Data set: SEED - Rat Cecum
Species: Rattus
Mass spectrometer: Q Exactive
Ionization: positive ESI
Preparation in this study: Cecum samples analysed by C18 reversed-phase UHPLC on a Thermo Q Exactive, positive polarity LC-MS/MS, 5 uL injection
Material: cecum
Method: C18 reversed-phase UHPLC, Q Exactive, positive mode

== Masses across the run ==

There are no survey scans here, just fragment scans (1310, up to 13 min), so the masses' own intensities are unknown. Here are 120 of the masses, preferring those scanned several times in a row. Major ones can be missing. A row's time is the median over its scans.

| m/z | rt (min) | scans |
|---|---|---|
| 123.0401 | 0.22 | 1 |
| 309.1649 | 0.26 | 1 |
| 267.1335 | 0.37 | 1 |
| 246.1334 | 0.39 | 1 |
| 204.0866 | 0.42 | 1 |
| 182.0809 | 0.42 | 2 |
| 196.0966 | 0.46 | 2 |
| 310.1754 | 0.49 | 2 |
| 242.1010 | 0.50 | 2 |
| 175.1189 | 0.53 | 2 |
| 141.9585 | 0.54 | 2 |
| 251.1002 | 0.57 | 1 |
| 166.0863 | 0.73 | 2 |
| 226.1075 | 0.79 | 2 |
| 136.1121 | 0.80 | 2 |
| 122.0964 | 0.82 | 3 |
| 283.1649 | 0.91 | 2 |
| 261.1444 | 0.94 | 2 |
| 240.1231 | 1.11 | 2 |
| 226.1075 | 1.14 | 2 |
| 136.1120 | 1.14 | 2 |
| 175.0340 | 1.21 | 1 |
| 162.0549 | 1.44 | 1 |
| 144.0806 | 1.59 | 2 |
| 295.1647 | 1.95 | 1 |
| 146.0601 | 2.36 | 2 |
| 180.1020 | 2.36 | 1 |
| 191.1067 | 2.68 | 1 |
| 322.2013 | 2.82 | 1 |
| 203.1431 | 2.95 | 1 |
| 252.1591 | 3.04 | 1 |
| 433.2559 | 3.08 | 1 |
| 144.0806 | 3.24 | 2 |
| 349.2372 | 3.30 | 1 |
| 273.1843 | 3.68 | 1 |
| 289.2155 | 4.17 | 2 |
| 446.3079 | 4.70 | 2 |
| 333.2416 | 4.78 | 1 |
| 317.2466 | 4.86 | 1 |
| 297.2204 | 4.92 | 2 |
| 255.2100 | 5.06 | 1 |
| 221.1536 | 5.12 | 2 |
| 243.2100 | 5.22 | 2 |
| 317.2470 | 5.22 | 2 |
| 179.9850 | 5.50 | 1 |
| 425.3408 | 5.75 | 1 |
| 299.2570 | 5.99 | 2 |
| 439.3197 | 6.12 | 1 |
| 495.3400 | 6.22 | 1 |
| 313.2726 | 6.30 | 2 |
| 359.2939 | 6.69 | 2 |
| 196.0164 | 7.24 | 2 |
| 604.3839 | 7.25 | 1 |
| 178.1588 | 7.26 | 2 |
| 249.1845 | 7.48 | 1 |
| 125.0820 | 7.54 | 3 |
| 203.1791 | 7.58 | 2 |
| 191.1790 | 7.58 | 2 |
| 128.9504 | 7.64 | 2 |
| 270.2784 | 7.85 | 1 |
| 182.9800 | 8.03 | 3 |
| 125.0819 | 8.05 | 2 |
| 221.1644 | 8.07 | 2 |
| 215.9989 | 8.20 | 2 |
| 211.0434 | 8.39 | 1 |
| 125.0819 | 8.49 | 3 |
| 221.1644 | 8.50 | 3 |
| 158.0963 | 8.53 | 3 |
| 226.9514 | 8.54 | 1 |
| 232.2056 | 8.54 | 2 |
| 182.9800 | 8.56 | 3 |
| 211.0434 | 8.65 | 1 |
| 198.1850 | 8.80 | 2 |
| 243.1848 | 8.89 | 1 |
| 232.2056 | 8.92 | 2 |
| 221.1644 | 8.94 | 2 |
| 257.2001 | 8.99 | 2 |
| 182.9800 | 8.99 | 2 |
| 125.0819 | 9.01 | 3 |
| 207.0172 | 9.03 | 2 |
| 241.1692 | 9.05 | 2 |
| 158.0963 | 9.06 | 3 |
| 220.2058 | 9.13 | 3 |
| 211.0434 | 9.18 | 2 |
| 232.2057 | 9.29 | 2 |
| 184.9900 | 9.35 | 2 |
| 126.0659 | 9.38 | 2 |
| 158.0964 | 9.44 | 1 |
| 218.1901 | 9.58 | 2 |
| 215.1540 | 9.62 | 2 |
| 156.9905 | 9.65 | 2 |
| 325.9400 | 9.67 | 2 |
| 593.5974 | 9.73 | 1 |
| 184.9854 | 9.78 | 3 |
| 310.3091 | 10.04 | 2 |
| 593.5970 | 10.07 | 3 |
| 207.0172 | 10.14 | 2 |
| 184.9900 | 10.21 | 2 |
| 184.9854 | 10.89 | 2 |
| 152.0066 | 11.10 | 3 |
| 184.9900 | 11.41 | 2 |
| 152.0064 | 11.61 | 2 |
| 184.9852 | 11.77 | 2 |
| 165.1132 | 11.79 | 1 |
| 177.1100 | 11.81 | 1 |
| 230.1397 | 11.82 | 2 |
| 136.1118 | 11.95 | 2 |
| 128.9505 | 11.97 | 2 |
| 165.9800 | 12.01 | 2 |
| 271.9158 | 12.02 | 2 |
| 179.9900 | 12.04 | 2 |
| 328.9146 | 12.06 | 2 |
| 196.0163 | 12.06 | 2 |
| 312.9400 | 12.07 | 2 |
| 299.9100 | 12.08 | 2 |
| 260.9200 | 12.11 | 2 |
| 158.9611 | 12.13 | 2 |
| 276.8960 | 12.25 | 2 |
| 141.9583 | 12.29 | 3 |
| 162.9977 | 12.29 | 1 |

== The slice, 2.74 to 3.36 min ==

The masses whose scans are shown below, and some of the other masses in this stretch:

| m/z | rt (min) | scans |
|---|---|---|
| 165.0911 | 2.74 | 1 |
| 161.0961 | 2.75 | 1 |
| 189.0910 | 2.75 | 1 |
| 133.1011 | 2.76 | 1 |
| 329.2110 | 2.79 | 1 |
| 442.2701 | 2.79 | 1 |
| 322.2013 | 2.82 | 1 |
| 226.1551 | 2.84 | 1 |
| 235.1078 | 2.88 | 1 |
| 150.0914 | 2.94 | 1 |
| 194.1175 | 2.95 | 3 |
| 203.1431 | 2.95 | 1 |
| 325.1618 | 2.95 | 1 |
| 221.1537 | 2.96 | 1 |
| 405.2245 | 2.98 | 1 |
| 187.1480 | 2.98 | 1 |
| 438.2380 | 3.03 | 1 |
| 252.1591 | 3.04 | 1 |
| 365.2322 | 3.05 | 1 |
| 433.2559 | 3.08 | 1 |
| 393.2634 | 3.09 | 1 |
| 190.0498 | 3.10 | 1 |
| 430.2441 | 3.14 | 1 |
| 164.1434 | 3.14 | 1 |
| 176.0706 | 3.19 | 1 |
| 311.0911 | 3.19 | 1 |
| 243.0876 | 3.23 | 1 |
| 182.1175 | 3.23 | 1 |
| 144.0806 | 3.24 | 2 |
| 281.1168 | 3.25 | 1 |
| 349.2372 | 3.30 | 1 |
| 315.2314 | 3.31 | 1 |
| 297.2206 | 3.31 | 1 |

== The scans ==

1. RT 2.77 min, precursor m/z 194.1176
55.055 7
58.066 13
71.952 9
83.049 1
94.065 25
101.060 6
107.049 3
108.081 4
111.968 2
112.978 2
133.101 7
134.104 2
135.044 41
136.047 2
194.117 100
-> Composition C11H16NO2+; not identified further. Confidence 1.00.
Assigned peaks: 55.055 = C4H7+ | 58.066 = C3H8N+ | 94.065 = C6H8N+ | 101.060 = C5H9O2+ | 107.049 = C7H7O+ | 108.081 = C7H10N+ | 133.101 = C10H13+ | 135.044 = C8H7O2+ | 194.117 = precursor
Chance of each structure for C11H16NO2 [M]+: (4-carboxyphenyl)methyl-trimethylazanium, C[N+](C)(C)Cc1ccc(C(=O)O)cc1, p=18% | (3-carboxyphenyl)methyl-trimethylazanium, C[N+](C)(C)Cc1cccc(C(=O)O)c1, p=4% | other, p=78%

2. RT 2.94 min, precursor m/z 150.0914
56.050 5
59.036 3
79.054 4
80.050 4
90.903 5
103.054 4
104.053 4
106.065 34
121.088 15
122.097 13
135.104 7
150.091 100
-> Composition C9H12NO+; not identified further. Confidence 0.99.
Assigned peaks: 56.050 = C3H6N+ | 79.054 = C6H7+ | 80.050 = C5H6N+ | 103.054 = C8H7+ | 106.065 = C7H8N+ | 121.088 = C8H11N+• | 122.097 = C8H12N+ | 150.091 = precursor
Chance of each structure for C9H11NO [M+H]+: 4-(Dimethylamino)benzaldehyde, CN(C)c1ccc(C=O)cc1, p=12% | other, p=88%

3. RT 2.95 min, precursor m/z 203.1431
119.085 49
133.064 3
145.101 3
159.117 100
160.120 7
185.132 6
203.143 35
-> Composition C14H19O+; not identified further. Confidence 0.99.
Assigned peaks: 119.085 = C9H11+ | 159.117 = C12H15+ | 185.132 = C14H17+ | 203.143 = precursor

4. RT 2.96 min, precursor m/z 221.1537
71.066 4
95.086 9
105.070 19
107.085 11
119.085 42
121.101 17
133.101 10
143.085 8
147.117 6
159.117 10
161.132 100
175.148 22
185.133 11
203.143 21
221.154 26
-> Composition C14H21O2+; not identified further. Confidence 1.00.
Assigned peaks: 95.086 = C7H11+ | 105.070 = C8H9+ | 107.085 = C8H11+ | 119.085 = C9H11+ | 121.101 = C9H13+ | 133.101 = C10H13+ | 143.085 = C11H11+ | 147.117 = C11H15+ | 159.117 = C12H15+ | 161.132 = C12H17+ | 175.148 = C13H19+ | 185.133 = C14H17+ | 203.143 = C14H19O+ | 221.154 = precursor

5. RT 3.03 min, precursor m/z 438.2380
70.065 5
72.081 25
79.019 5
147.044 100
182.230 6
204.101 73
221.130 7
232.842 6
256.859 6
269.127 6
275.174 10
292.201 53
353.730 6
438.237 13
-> Level 3: C25H31N3O4 | [M+H]+ | Dicoumaroyl Spermidine or isomer | O=C(C=Cc1ccc(O)cc1)NCCCCNCCCNC(=O)C=Cc1ccc(O)cc1. (Benzene and substituted derivatives).
Assigned peaks: 72.081 = C4H10N+ | 147.044 = C9H7O2+ | 204.101 = C12H14NO2+ | 275.174 = C16H23N2O2+ | 292.201 = C16H26N3O2+ | 438.237 = precursor

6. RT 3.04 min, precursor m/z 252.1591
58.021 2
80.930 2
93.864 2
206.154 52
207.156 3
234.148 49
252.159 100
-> Likely formula C14H21NO3 ([M+H]+, ion C14H22NO3+). Confidence 0.93.
Assigned peaks: 206.154 = C13H20NO+ | 234.148 = C14H20NO2+ | 252.159 = precursor
Chance of each structure for C14H21NO3 [M+H]+: CC(C)CC(NCCc1ccc(O)cc1)C(=O)O, p=10% | 8-(5-hydroxy-6-methyl-2-pyridinyl)octanoic acid, Cc1nc(CCCCCCCC(=O)O)ccc1O, p=6% | 2-[(2-hydroxy-2-phenylethyl)amino]-4-methylpentanoic acid, CC(C)CC(NCC(O)c1ccccc1)C(=O)O, p=5% | other, p=79%

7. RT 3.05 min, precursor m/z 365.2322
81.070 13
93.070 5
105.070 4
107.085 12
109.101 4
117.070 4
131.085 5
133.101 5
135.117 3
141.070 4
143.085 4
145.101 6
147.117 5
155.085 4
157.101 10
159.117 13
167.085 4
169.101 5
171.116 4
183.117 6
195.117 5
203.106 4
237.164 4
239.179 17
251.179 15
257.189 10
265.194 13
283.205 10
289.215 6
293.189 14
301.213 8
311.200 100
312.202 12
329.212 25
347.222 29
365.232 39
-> Likely formula C21H32O5 ([M+H]+, ion C21H33O5+). Confidence 0.86.
Assigned peaks: 81.070 = C6H9+ | 93.070 = C7H9+ | 105.070 = C8H9+ | 107.085 = C8H11+ | 131.085 = C10H11+ | 133.101 = C10H13+ | 141.070 = C11H9+ | 143.085 = C11H11+ | 145.101 = C11H13+ | 147.117 = C11H15+ | 155.085 = C12H11+ | 157.101 = C12H13+ | 159.117 = C12H15+ | 169.101 = C13H13+ | 171.116 = C13H15+ | 183.117 = C14H15+ | 195.117 = C15H15+ | 237.164 = C18H21+ | 239.179 = C18H23+ | 251.179 = C19H23+ | 257.189 = C18H25O+ | 265.194 = C20H25+ | 283.205 = C20H27O+ | 289.215 = C19H29O2+ | 293.189 = C21H25O+ | 311.200 = C21H27O2+ | 329.212 = C21H29O3+ | 347.222 = C21H31O4+ | 365.232 = precursor
Chance of each structure for C21H32O5 [M+H]+: 3a,11b,21-Trihydroxy-20-oxo-5b-pregnan-18-al, CC12CCC(O)CC1CCC1C2C(O)CC2(C=O)C(C(=O)CO)CCC12, p=27% | Tetrahydrocortisone, CC12CCC(O)CC1CCC1C2C(=O)CC2(C)C1CCC2(O)C(=O)CO, p=16% | Tetrahydroaldosterone, CC12CCC(O)CC1CCC1C2C2CC3(C(O)O2)C(C(=O)CO)CCC13, p=5% | other, p=52%

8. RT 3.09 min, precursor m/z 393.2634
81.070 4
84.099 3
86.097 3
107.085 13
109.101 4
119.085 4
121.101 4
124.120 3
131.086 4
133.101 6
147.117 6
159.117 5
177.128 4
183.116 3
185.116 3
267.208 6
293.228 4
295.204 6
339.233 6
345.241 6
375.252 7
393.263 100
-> Level 4: C23H37O5+.
Assigned peaks: 81.070 = C6H9+ | 107.085 = C8H11+ | 109.101 = C8H13+ | 119.085 = C9H11+ | 121.101 = C9H13+ | 131.086 = C10H11+ | 133.101 = C10H13+ | 147.117 = C11H15+ | 159.117 = C12H15+ | 177.128 = C12H17O+ | 183.116 = C14H15+ | 295.204 = C21H27O+ | 339.233 = C23H31O2+ | 345.241 = C22H33O3+ | 375.252 = C23H35O4+ | 393.263 = precursor

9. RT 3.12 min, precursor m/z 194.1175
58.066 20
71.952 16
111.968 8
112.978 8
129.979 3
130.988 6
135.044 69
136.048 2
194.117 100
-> Likely formula C11H16NO2 ([M]+, ion C11H16NO2+). Confidence 0.81.
Assigned peaks: 58.066 = C3H8N+ | 135.044 = C8H7O2+ | 194.117 = precursor
Chance of each structure for C11H16NO2 [M]+: (4-carboxyphenyl)methyl-trimethylazanium, C[N+](C)(C)Cc1ccc(C(=O)O)cc1, p=48% | (3-carboxyphenyl)methyl-trimethylazanium, C[N+](C)(C)Cc1cccc(C(=O)O)c1, p=3% | other, p=49%

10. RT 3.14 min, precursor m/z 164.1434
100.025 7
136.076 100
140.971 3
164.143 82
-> Composition C11H18N+; not identified further.

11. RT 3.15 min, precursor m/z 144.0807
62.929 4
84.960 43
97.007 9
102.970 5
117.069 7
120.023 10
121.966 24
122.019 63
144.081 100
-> Ion formula probably C10H10N+. Another ion of the same compound would help confirm this. Some main peaks are unassigned, so the spectrum may be mixed.

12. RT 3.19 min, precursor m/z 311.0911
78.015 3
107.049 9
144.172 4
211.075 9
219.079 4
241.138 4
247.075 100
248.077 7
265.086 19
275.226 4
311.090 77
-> Likely formula C18H14O5 ([M+H]+, ion C18H15O5+). Confidence 0.95.
Assigned peaks: 107.049 = C7H7O+ | 211.075 = C14H11O2+ | 247.075 = C17H11O2+ | 265.086 = C17H13O3+ | 311.090 = precursor

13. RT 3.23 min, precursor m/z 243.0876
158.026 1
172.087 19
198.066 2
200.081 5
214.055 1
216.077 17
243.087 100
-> C12H10N4O2, seen as [M+H]+; assigned to lumichrome, Cc1cc2nc3[nH]c(=O)[nH]c(=O)c3nc2cc1C. Confidence 0.94. Likely class: Pteridines and derivatives.
Assigned peaks: 172.087 = C10H10N3+ | 198.066 = C11H8N3O+ | 200.081 = C11H10N3O+ | 216.077 = C11H10N3O2+ | 243.087 = precursor
Chance of each structure for C12H10N4O2 [M+H]+: lumichrome, Cc1cc2nc3[nH]c(=O)[nH]c(=O)c3nc2cc1C, p=94% | other, p=6%

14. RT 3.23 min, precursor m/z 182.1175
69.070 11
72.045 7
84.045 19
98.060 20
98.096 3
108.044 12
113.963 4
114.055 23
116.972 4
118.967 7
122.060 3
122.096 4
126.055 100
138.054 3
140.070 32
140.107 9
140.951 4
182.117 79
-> Composition C10H16NO2+; not identified further. Confidence 1.00.
Assigned peaks: 69.070 = C5H9+ | 72.045 = C3H6NO+ | 84.045 = C4H6NO+ | 98.060 = C5H8NO+ | 108.044 = C6H6NO+ | 114.055 = C5H8NO2+ | 126.055 = C6H8NO2+ | 140.070 = C7H10NO2+ | 140.107 = C8H14NO+ | 182.117 = precursor

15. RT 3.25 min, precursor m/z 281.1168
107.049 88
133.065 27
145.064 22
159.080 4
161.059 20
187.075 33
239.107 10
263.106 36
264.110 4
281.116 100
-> Composition C18H17O3+; not identified further. Confidence 1.00.
Assigned peaks: 107.049 = C7H7O+ | 133.065 = C9H9O+ | 145.064 = C10H9O+ | 159.080 = C11H11O+ | 161.059 = C10H9O2+ | 187.075 = C12H11O2+ | 239.107 = C16H15O2+ | 263.106 = C18H15O2+ | 281.116 = precursor

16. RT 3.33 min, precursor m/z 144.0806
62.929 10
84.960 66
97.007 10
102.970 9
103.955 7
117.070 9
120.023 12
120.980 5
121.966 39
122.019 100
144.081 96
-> Composition C10H10N+; not identified further. May be an in-source fragment. Some main peaks are unassigned, so the spectrum may be mixed.

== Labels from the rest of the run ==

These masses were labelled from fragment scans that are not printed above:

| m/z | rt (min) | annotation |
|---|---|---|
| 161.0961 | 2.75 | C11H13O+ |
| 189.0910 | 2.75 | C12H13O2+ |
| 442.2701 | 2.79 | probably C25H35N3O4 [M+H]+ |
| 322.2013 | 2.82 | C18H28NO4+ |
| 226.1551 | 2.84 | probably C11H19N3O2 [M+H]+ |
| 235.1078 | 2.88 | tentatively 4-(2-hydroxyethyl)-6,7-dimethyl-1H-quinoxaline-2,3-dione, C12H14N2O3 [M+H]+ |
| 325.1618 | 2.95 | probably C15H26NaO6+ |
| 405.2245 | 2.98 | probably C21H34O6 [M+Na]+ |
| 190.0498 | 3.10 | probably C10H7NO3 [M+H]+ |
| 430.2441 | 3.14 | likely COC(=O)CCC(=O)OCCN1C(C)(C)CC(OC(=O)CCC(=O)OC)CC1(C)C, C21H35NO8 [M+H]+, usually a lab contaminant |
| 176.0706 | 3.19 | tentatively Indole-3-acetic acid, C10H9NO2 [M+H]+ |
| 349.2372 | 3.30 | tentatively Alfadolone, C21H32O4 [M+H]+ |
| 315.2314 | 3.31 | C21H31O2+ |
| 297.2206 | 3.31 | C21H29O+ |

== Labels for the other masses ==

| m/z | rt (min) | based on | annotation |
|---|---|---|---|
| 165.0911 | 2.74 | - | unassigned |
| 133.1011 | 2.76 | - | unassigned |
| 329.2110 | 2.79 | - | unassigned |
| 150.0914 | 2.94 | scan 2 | C9H12NO+ |
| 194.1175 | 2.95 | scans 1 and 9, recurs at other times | probably C11H16NO2 [M]+ (perhaps background, or a peak's tail) |
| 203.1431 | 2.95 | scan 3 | C14H19O+ |
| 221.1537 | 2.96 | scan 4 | C14H21O2+ |
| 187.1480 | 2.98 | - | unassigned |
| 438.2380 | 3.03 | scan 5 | tentatively Dicoumaroyl Spermidine or an isomer, C25H31N3O4 [M+H]+ |
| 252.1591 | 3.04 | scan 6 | probably C14H21NO3 [M+H]+ |
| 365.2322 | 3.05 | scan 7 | probably C21H32O5 [M+H]+ |
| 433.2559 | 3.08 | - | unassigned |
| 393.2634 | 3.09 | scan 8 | C23H37O5+ |
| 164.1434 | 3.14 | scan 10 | probably C11H18N+ |
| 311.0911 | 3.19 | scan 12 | probably C18H14O5 [M+H]+ |
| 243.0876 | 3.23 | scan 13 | lumichrome, C12H10N4O2 [M+H]+ |
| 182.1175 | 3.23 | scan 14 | C10H16NO2+ |
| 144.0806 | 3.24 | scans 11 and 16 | tentatively C10H10N+ (the spectrum may be mixed) |
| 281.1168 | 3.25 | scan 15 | C18H17O3+ |